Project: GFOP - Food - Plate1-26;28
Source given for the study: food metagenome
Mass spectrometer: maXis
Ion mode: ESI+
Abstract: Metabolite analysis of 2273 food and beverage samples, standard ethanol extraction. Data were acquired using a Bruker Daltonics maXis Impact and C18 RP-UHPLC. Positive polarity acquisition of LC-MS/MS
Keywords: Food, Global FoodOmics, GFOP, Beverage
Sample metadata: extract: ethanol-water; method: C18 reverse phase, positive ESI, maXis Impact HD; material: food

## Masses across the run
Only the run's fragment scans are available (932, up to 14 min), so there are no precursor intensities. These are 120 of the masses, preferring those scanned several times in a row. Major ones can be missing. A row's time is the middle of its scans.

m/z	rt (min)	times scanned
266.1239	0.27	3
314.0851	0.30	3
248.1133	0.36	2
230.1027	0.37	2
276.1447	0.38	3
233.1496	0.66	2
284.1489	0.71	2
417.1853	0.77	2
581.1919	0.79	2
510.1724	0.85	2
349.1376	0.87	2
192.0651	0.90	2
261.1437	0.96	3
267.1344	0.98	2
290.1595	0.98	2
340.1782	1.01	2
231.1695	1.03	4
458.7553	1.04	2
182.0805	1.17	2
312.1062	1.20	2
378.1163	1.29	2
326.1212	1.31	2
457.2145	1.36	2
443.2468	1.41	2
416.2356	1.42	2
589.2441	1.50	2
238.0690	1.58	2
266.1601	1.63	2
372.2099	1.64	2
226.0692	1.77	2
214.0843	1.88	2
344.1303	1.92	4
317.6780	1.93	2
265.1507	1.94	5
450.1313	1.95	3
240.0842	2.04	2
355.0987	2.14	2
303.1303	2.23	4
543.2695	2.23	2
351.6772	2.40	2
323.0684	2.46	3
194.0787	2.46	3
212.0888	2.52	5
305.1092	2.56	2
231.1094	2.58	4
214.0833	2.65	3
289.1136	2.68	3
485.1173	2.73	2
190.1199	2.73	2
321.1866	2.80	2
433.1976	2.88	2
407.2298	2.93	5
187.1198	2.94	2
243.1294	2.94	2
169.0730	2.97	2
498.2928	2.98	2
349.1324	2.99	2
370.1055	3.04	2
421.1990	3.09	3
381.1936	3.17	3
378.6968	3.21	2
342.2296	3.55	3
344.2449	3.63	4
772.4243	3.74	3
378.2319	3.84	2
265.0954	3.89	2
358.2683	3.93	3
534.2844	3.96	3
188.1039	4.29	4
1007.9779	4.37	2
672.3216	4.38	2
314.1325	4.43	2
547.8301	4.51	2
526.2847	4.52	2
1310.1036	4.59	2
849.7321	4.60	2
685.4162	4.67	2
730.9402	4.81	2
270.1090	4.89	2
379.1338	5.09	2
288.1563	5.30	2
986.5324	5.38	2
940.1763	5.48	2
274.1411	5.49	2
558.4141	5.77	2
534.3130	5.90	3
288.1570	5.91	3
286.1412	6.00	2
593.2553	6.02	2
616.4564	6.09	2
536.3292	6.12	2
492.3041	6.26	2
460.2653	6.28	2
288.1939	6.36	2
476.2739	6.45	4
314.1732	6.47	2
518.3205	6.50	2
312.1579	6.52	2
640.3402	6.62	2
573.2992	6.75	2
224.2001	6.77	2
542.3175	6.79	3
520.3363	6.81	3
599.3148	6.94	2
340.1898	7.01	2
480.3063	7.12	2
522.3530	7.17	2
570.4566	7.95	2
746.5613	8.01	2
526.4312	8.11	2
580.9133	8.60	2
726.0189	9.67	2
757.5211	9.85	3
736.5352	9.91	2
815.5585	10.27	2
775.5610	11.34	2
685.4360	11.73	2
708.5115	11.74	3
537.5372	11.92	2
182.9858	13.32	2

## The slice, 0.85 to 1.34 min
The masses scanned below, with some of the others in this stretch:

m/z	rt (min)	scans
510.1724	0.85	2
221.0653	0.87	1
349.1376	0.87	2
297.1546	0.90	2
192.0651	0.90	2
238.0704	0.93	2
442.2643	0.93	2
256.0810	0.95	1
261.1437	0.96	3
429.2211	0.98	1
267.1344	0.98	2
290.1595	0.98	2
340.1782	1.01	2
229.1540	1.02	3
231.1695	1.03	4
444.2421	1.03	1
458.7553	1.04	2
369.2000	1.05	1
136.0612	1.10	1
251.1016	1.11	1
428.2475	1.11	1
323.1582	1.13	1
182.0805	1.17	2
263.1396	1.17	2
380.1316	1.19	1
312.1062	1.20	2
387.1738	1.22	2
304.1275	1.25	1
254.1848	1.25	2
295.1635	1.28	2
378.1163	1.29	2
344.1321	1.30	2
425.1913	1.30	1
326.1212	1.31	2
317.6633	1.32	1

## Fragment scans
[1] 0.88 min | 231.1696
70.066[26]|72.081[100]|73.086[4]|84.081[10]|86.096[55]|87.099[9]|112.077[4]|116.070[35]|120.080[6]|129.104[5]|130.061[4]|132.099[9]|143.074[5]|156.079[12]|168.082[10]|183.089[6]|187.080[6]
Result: Likely formula C11H22N2O3 ([M+H]+, ion C11H23N2O3+). Likely class: Carboxylic acids and derivatives.
Peak formulas, by exact mass: 70.066 C4H8N+ | 72.081 C4H10N+ | 84.081 C5H10N+ | 86.096 C5H12N+ | 112.077 C6H10NO+ | 116.070 C5H10NO2+ | 120.080 C8H10N+

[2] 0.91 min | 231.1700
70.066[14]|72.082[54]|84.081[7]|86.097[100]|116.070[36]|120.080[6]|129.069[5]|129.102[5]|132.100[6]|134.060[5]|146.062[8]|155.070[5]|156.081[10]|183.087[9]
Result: [M+H]+ of C11H22N2O3; a weak lead is H-Ile-Val-OH, CCC(C)C(N)C(=O)NC(C(=O)O)C(C)C or something close to it.
Candidates for C11H22N2O3 [M+H]+, with the chance of each: H-Ile-Val-OH, CCC(C)C(N)C(=O)NC(C(=O)O)C(C)C 11% | Leucylvaline, CC(C)CC(N)C(=O)NC(C(=O)O)C(C)C 9% | other 80%
Peak formulas, by exact mass: 70.066 C4H8N+ | 72.082 C4H10N+ | 84.081 C5H10N+ | 86.097 C5H12N+ | 116.070 C5H10NO2+ | 120.080 C8H10N+ | 129.102 C6H13N2O+ | 132.100 C6H14NO2+ (C5H9NO lost)

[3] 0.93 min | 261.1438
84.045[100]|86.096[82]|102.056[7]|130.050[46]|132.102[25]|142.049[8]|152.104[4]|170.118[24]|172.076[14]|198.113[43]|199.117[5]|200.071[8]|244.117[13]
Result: [M+H]+ of C11H20N2O5; probably gamma-Glutamylleucine, CC(C)CC(NC(=O)CCC(N)C(=O)O)C(=O)O or a near isomer. Likely class: Carboxylic acids and derivatives.
Candidates for C11H20N2O5 [M+H]+, with the chance of each: gamma-Glutamylleucine, CC(C)CC(NC(=O)CCC(N)C(=O)O)C(=O)O 46% | gamma-Glu-Ile, CCC(C)C(NC(=O)CCC(N)C(=O)O)C(=O)O 5% | CC(C)CC(NC(CCC(N)=O)C(=O)O)C(=O)O 4% | Glu-Leu, CC(C)CC(NC(=O)C(N)CCC(=O)O)C(=O)O 3% | other 42%
Peak formulas, by exact mass: 84.045 C4H6NO+ | 86.096 C5H12N+ | 102.056 C4H8NO2+ | 130.050 C5H8NO3+ | 132.102 C6H14NO2+ | 142.049 C6H8NO3+ | 170.118 C9H16NO2+ (C2H5NO3 lost) | 172.076 C11H10NO+ | 198.113 C10H16NO3+ (CH5NO2 lost) | 244.117 C11H18NO5+ (NH3 lost)

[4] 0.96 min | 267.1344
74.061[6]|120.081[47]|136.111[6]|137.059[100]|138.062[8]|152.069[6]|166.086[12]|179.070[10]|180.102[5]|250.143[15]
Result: Tentative composition C13H19N2O4+. This scan alone may not settle the call.
Peak formulas, by exact mass: 74.061 C3H8NO+ | 120.081 C8H10N+ | 136.111 C9H14N+ | 137.059 C8H9O2+ | 152.069 C8H10NO2+ | 166.086 C9H12NO2+ | 179.070 C10H11O3+ (C3H8N2O lost) | 180.102 C10H14NO2+ (C3H5NO2 lost)

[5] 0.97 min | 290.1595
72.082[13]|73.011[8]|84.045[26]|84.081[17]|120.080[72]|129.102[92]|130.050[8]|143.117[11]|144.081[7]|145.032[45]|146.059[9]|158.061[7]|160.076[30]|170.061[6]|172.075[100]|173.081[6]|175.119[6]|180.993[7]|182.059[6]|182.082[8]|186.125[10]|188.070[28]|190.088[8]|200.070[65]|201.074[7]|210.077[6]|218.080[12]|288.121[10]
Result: Small ions: 84.081 C5H10N+, 84.045 C4H6NO+, 72.082 C4H10N+. No formula scored well. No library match.

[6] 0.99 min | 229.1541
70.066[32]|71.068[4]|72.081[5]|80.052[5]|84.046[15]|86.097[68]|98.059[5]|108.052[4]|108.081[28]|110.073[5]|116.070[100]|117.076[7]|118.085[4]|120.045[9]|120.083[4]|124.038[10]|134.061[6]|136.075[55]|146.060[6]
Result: [M+H]+ of C11H20N2O3; a weak lead is H-Ile-Pro-OH, CCC(C)C(N)C(=O)N1CCCC1C(=O)O or something close to it.
Candidates for C11H20N2O3 [M+H]+, with the chance of each: H-Ile-Pro-OH, CCC(C)C(N)C(=O)N1CCCC1C(=O)O 21% | Leucylproline, CC(C)CC(N)C(=O)N1CCCC1C(=O)O 17% | other 62%
Peak formulas, by exact mass: 70.066 C4H8N+ | 72.081 C4H10N+ | 84.046 C4H6NO+ | 86.097 C5H12N+ | 98.059 C5H8NO+ | 108.081 C7H10N+ | 116.070 C5H10NO2+ | 118.085 C5H12NO2+ | 120.045 C7H6NO+ | 124.038 C6H6NO2+ | 134.061 C8H8NO+ | 136.075 C8H10NO+

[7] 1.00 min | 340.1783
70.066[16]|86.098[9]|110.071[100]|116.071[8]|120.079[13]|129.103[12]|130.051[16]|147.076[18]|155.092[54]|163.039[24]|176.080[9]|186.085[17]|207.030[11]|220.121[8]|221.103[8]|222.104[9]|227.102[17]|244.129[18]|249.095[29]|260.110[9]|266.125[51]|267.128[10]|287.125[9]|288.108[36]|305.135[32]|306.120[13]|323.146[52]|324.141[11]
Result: Small ions: 116.071 C5H10NO2+, 86.098 C5H12N+, 70.066 C4H8N+. No formula scored well. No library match.

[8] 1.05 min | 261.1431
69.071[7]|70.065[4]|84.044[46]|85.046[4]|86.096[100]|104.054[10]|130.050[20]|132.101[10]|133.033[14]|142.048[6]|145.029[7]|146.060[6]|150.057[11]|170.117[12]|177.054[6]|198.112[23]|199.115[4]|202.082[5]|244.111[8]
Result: Likely formula C11H20N2O5 ([M+H]+, ion C11H21N2O5+).
Candidates for C11H20N2O5 [M+H]+, with the chance of each: gamma-Glutamylleucine, CC(C)CC(NC(=O)CCC(N)C(=O)O)C(=O)O 10% | gamma-Glu-Ile, CCC(C)C(NC(=O)CCC(N)C(=O)O)C(=O)O 6% | other 84%
Peak formulas, by exact mass: 69.071 C5H9+ | 70.065 C4H8N+ | 84.044 C4H6NO+ | 86.096 C5H12N+ | 130.050 C5H8NO3+ | 132.101 C6H14NO2+ | 142.048 C6H8NO3+ | 146.060 C9H8NO+ | 170.117 C9H16NO2+ (C2H5NO3 lost) | 198.112 C10H16NO3+ (CH5NO2 lost)

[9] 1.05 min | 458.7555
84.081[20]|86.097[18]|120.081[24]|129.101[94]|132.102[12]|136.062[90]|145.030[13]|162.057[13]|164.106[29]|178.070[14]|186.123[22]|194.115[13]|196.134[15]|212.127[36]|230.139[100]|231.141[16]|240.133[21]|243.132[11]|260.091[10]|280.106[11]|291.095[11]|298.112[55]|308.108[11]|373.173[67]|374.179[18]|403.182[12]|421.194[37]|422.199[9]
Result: Small ions: 86.097 C5H12N+, 84.081 C5H10N+. No formula scored well. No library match.

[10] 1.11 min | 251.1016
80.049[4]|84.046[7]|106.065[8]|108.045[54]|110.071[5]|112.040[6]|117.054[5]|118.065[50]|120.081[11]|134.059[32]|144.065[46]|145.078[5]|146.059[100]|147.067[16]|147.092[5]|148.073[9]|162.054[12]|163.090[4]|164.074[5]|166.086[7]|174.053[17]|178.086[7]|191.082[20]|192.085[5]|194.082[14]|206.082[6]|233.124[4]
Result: Tentative composition C12H15N2O4+.
Peak formulas, by exact mass: 80.049 C5H6N+ | 106.065 C7H8N+ | 108.045 C6H6NO+ | 112.040 C5H6NO2+ | 117.054 C5H9O3+ | 118.065 C8H8N+ | 120.081 C8H10N+ | 134.059 C8H8NO+ | 144.065 C6H10NO3+ | 146.059 C9H8NO+ | 147.067 C6H11O4+ | 147.092 C9H11N2+ | 162.054 C9H8NO2+ (C3H7NO2 lost) | 166.086 C9H12NO2+ (C3H3NO2 lost) | 174.053 C10H8NO2+ (C2H7NO2 lost) | 178.086 C10H12NO2+ (C2H3NO2 lost) | 191.082 C10H11N2O2+ (C2H4O2 lost) | 194.082 C10H12NO3+ (C2H3NO lost) | 206.082 C11H12NO3+ (CH3NO lost)

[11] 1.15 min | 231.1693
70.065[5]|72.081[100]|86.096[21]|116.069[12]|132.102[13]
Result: Composition C11H23N2O3+; not identified further.
Peak formulas, by exact mass: 70.065 C4H8N+ | 72.081 C4H10N+ | 86.096 C5H12N+ | 116.069 C5H10NO2+ | 132.102 C6H14NO2+ (C5H9NO lost)

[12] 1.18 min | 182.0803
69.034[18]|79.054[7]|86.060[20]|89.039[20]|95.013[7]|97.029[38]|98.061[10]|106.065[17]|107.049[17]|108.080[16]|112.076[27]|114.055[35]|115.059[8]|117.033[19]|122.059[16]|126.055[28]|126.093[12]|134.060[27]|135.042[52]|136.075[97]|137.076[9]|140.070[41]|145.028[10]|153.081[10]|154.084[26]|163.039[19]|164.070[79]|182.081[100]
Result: Composition C9H12NO3+; not identified further.
Peak formulas, by exact mass: 69.034 C4H5O+ | 79.054 C6H7+ | 86.060 C4H8NO+ (C5H4O2 lost) | 89.039 C7H5+ (C2H7NO3 lost) | 95.013 C5H3O2+ (C4H9NO lost) | 97.029 C5H5O2+ (C4H7NO lost) | 98.061 C5H8NO+ (C4H4O2 lost) | 106.065 C7H8N+ (C2H4O3 lost) | 107.049 C7H7O+ (C2H5NO2 lost) | 108.080 C7H10N+ (C2H2O3 lost) | 112.076 C6H10NO+ (C3H2O2 lost) | 114.055 C5H8NO2+ (C4H4O lost) | 117.033 C8H5O+ | 122.059 C7H8NO+ (C2H4O2 lost) | 126.055 C6H8NO2+ (C3H4O lost) | 126.093 C7H12NO+ (C2O2 lost) | 134.060 C8H8NO+ (CH4O2 lost) | 135.042 C8H7O2+ (CH5NO lost) | 136.075 C8H10NO+ (CH2O2 lost) | 140.070 C7H10NO2+ (C2H2O lost) | 164.070 C9H10NO2+ (H2O lost) | 182.081 precursor

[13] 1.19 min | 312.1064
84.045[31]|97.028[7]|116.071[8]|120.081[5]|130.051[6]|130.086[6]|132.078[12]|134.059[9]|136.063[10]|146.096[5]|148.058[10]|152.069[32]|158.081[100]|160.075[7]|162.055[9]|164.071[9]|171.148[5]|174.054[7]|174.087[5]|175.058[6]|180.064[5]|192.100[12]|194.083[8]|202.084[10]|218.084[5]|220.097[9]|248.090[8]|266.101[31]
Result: Likely formula C14H17NO7 ([M+H]+, ion C14H18NO7+).
Peak formulas, by exact mass: 84.045 C4H6NO+ | 97.028 C5H5O2+ | 116.071 C5H10NO2+ | 120.081 C8H10N+ | 130.051 C5H8NO3+ | 130.086 C6H12NO2+ | 134.059 C8H8NO+ | 146.096 C10H12N+ | 152.069 C8H10NO2+ | 158.081 C7H12NO3+ | 160.075 C10H10NO+ | 162.055 C9H8NO2+ | 164.071 C9H10NO2+ | 174.054 C10H8NO2+ | 175.058 C7H11O5+ | 180.064 C9H10NO3+ | 192.100 C11H14NO2+ | 194.083 C10H12NO3+ | 202.084 C12H12NO2+ | 220.097 C12H14NO3+ (C2H4O4 lost) | 248.090 C13H14NO4+ (CH2O2 + H2O lost) | 266.101 C13H16NO5+ (CH2O2 lost)

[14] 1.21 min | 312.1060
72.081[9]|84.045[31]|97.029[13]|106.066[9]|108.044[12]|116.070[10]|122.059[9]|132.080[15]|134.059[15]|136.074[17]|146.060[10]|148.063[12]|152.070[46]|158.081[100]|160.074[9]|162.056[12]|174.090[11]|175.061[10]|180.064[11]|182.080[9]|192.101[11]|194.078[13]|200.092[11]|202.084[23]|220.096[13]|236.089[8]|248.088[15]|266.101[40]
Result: Likely formula C14H17NO7 ([M+H]+, ion C14H18NO7+).
Peak formulas, by exact mass: 72.081 C4H10N+ | 84.045 C4H6NO+ | 97.029 C5H5O2+ | 106.066 C7H8N+ | 108.044 C6H6NO+ | 116.070 C5H10NO2+ | 122.059 C7H8NO+ | 132.080 C9H10N+ | 134.059 C8H8NO+ | 136.074 C8H10NO+ | 146.060 C9H8NO+ | 152.070 C8H10NO2+ | 158.081 C7H12NO3+ | 160.074 C10H10NO+ | 162.056 C9H8NO2+ | 174.090 C11H12NO+ | 175.061 C7H11O5+ | 180.064 C9H10NO3+ | 182.080 C9H12NO3+ | 192.101 C11H14NO2+ | 200.092 C9H14NO4+ | 202.084 C12H12NO2+ | 220.096 C12H14NO3+ (C2H4O4 lost) | 266.101 C13H16NO5+ (CH2O2 lost)

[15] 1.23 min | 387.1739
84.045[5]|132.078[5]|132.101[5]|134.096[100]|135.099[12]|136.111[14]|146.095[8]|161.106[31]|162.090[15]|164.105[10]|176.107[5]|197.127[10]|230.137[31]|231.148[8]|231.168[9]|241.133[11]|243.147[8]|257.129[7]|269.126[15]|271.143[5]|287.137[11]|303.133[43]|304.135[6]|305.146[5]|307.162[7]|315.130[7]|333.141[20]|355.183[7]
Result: Losses from the precursor: 3 H2O to 333.141. Small ions: 84.045 C4H6NO+. Candidate ion formulas, none certain: C17H27N2O8+ 0.13. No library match.

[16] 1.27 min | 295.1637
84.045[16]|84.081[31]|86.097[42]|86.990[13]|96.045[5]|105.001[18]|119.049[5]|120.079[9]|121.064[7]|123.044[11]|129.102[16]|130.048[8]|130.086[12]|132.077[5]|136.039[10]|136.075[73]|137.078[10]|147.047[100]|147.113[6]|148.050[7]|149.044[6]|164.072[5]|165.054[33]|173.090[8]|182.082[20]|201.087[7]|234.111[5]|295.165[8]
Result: Composition C15H23N2O4+; not identified further.
Peak formulas, by exact mass: 84.045 C4H6NO+ | 84.081 C5H10N+ | 86.097 C5H12N+ | 96.045 C5H6NO+ | 119.049 C8H7O+ | 121.064 C8H9O+ | 123.044 C7H7O2+ | 129.102 C6H13N2O+ | 130.048 C5H8NO3+ | 130.086 C6H12NO2+ | 136.039 C7H6NO2+ | 136.075 C8H10NO+ | 147.113 C6H15N2O2+ | 165.054 C9H9O3+ | 173.090 C7H13N2O3+ | 182.082 C9H12NO3+ | 201.087 C8H13N2O4+ (C7H10 lost) | 234.111 C13H16NO3+ (C2H7NO lost) | 295.165 precursor

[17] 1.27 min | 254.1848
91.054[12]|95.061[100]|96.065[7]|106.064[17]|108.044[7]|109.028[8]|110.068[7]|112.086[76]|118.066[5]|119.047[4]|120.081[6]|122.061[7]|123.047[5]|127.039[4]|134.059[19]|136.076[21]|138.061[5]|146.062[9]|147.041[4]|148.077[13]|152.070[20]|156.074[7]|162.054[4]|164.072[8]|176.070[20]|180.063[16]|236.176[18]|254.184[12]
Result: Likely formula C13H23N3O2 ([M+H]+, ion C13H24N3O2+). Likely class: Fatty Acyls. This scan alone may not settle the call.
Candidates for C13H23N3O2 [M+H]+, with the chance of each: CCCCCC(O)CC(=O)NCCc1cnc[nH]1 (in silico) 11% | other 89%
Peak formulas, by exact mass: 91.054 C7H7+ | 95.061 C5H7N2+ | 106.064 C7H8N+ | 108.044 C6H6NO+ | 109.028 C6H5O2+ | 112.086 C5H10N3+ | 118.066 C8H8N+ | 120.081 C8H10N+ | 122.061 C7H8NO+ | 134.059 C8H8NO+ | 136.076 C8H10NO+ | 152.070 C8H10NO2+ | 236.176 C13H22N3O+ (H2O lost) | 254.184 precursor

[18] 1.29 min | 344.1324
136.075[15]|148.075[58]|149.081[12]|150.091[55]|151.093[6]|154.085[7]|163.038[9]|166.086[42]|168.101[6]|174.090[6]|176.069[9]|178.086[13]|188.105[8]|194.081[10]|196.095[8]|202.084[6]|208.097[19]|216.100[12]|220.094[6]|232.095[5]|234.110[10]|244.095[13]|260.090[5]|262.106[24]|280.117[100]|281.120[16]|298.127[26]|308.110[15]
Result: Likely formula C15H21NO8 ([M+H]+, ion C15H22NO8+).
Peak formulas, by exact mass: 136.075 C8H10NO+ | 148.075 C9H10NO+ | 150.091 C9H12NO+ | 154.085 C8H12NO2+ | 163.038 C9H7O3+ | 166.086 C9H12NO2+ | 168.101 C9H14NO2+ | 174.090 C11H12NO+ | 176.069 C10H10NO2+ | 178.086 C10H12NO2+ | 188.105 C12H14NO+ | 194.081 C10H12NO3+ | 196.095 C10H14NO3+ | 208.097 C11H14NO3+ | 216.100 C13H14NO2+ | 232.095 C13H14NO3+ | 244.095 C14H14NO3+ | 260.090 C14H14NO4+ | 262.106 C14H16NO4+ | 280.117 C14H18NO5+ (CH2O2 + H2O lost) | 298.127 C14H20NO6+ (CH2O2 lost) | 308.110 C15H18NO6+ (2 H2O lost)

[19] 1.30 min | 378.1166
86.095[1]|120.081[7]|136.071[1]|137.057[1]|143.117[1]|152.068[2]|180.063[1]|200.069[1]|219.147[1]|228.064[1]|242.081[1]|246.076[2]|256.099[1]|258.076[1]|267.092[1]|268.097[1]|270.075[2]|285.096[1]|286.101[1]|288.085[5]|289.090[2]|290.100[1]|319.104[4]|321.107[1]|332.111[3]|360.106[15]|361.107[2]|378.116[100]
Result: Composition C18H20NO8+; not identified further.
Peak formulas, by exact mass: 86.095 C5H12N+ | 120.081 C8H10N+ | 200.069 C12H10NO2+ | 228.064 C13H10NO3+ | 242.081 C14H12NO3+ | 246.076 C13H12NO4+ | 256.099 C15H14NO3+ | 258.076 C14H12NO4+ | 268.097 C16H14NO3+ | 270.075 C15H12NO4+ | 285.096 C13H17O7+ (C5H3NO lost) | 288.085 C15H14NO5+ (C3H6O3 lost) | 332.111 C17H18NO6+ (CH2O2 lost) | 360.106 C18H18NO7+ (H2O lost) | 378.116 precursor

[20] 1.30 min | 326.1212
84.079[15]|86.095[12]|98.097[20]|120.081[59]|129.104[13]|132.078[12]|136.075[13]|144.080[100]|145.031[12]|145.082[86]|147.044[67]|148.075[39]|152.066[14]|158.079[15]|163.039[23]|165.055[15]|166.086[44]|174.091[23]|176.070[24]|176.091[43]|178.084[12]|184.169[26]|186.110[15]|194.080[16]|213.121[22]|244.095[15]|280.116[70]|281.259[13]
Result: Composition C15H20NO7+; not identified further. This scan alone may not settle the call.
Peak formulas, by exact mass: 84.079 C5H10N+ | 86.095 C5H12N+ | 98.097 C6H12N+ | 120.081 C8H10N+ | 136.075 C8H10NO+ | 144.080 C10H10N+ | 147.044 C9H7O2+ | 148.075 C9H10NO+ | 158.079 C7H12NO3+ | 163.039 C9H7O3+ | 165.055 C9H9O3+ | 166.086 C9H12NO2+ | 174.091 C11H12NO+ | 176.070 C10H10NO2+ | 176.091 C7H14NO4+ | 194.080 C10H12NO3+ | 244.095 C14H14NO3+ | 280.116 C14H18NO5+ (CH2O2 lost)

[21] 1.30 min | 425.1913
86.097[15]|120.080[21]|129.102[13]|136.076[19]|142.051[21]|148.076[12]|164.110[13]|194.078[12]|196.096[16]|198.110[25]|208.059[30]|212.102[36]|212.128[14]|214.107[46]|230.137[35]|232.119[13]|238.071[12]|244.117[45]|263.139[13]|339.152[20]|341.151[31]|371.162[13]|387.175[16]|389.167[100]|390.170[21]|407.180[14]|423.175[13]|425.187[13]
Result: Losses from the precursor: H2O to 407.180, 3 H2O to 371.162, C6H10O5 to 263.139. Small ions: 86.097 C5H12N+. Candidate ion formulas, none certain: C20H29N2O8+ 0.20. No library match.

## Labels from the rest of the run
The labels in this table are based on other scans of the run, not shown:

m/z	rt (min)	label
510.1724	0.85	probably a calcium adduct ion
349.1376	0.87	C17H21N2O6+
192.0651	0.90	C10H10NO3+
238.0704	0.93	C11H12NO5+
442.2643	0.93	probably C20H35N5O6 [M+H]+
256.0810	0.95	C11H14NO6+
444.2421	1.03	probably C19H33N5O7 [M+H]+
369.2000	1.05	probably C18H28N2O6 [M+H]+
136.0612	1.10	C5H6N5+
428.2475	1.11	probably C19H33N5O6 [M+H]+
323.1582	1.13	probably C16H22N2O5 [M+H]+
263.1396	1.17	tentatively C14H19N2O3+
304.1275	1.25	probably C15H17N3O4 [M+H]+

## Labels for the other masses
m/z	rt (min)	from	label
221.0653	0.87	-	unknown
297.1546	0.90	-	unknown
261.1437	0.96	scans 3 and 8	likely gamma-Glutamylleucine or an isomer, C11H20N2O5 [M+H]+
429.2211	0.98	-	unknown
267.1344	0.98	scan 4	tentatively C13H19N2O4+
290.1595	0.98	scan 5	unknown
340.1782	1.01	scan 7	unknown
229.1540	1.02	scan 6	tentatively H-Ile-Pro-OH or an isomer, C11H20N2O3 [M+H]+
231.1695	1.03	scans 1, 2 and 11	tentatively H-Ile-Val-OH or an isomer, C11H22N2O3 [M+H]+
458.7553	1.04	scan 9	unknown
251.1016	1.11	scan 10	tentatively C12H15N2O4+
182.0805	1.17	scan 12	C9H12NO3+
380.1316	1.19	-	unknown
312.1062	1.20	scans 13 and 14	probably C14H17NO7 [M+H]+
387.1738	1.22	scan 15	unknown
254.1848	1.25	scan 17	probably C13H23N3O2 [M+H]+
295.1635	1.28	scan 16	C15H23N2O4+
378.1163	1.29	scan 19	C18H20NO8+
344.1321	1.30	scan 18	probably C15H21NO8 [M+H]+
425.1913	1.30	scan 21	unknown
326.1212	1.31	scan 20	probably C15H20NO7+
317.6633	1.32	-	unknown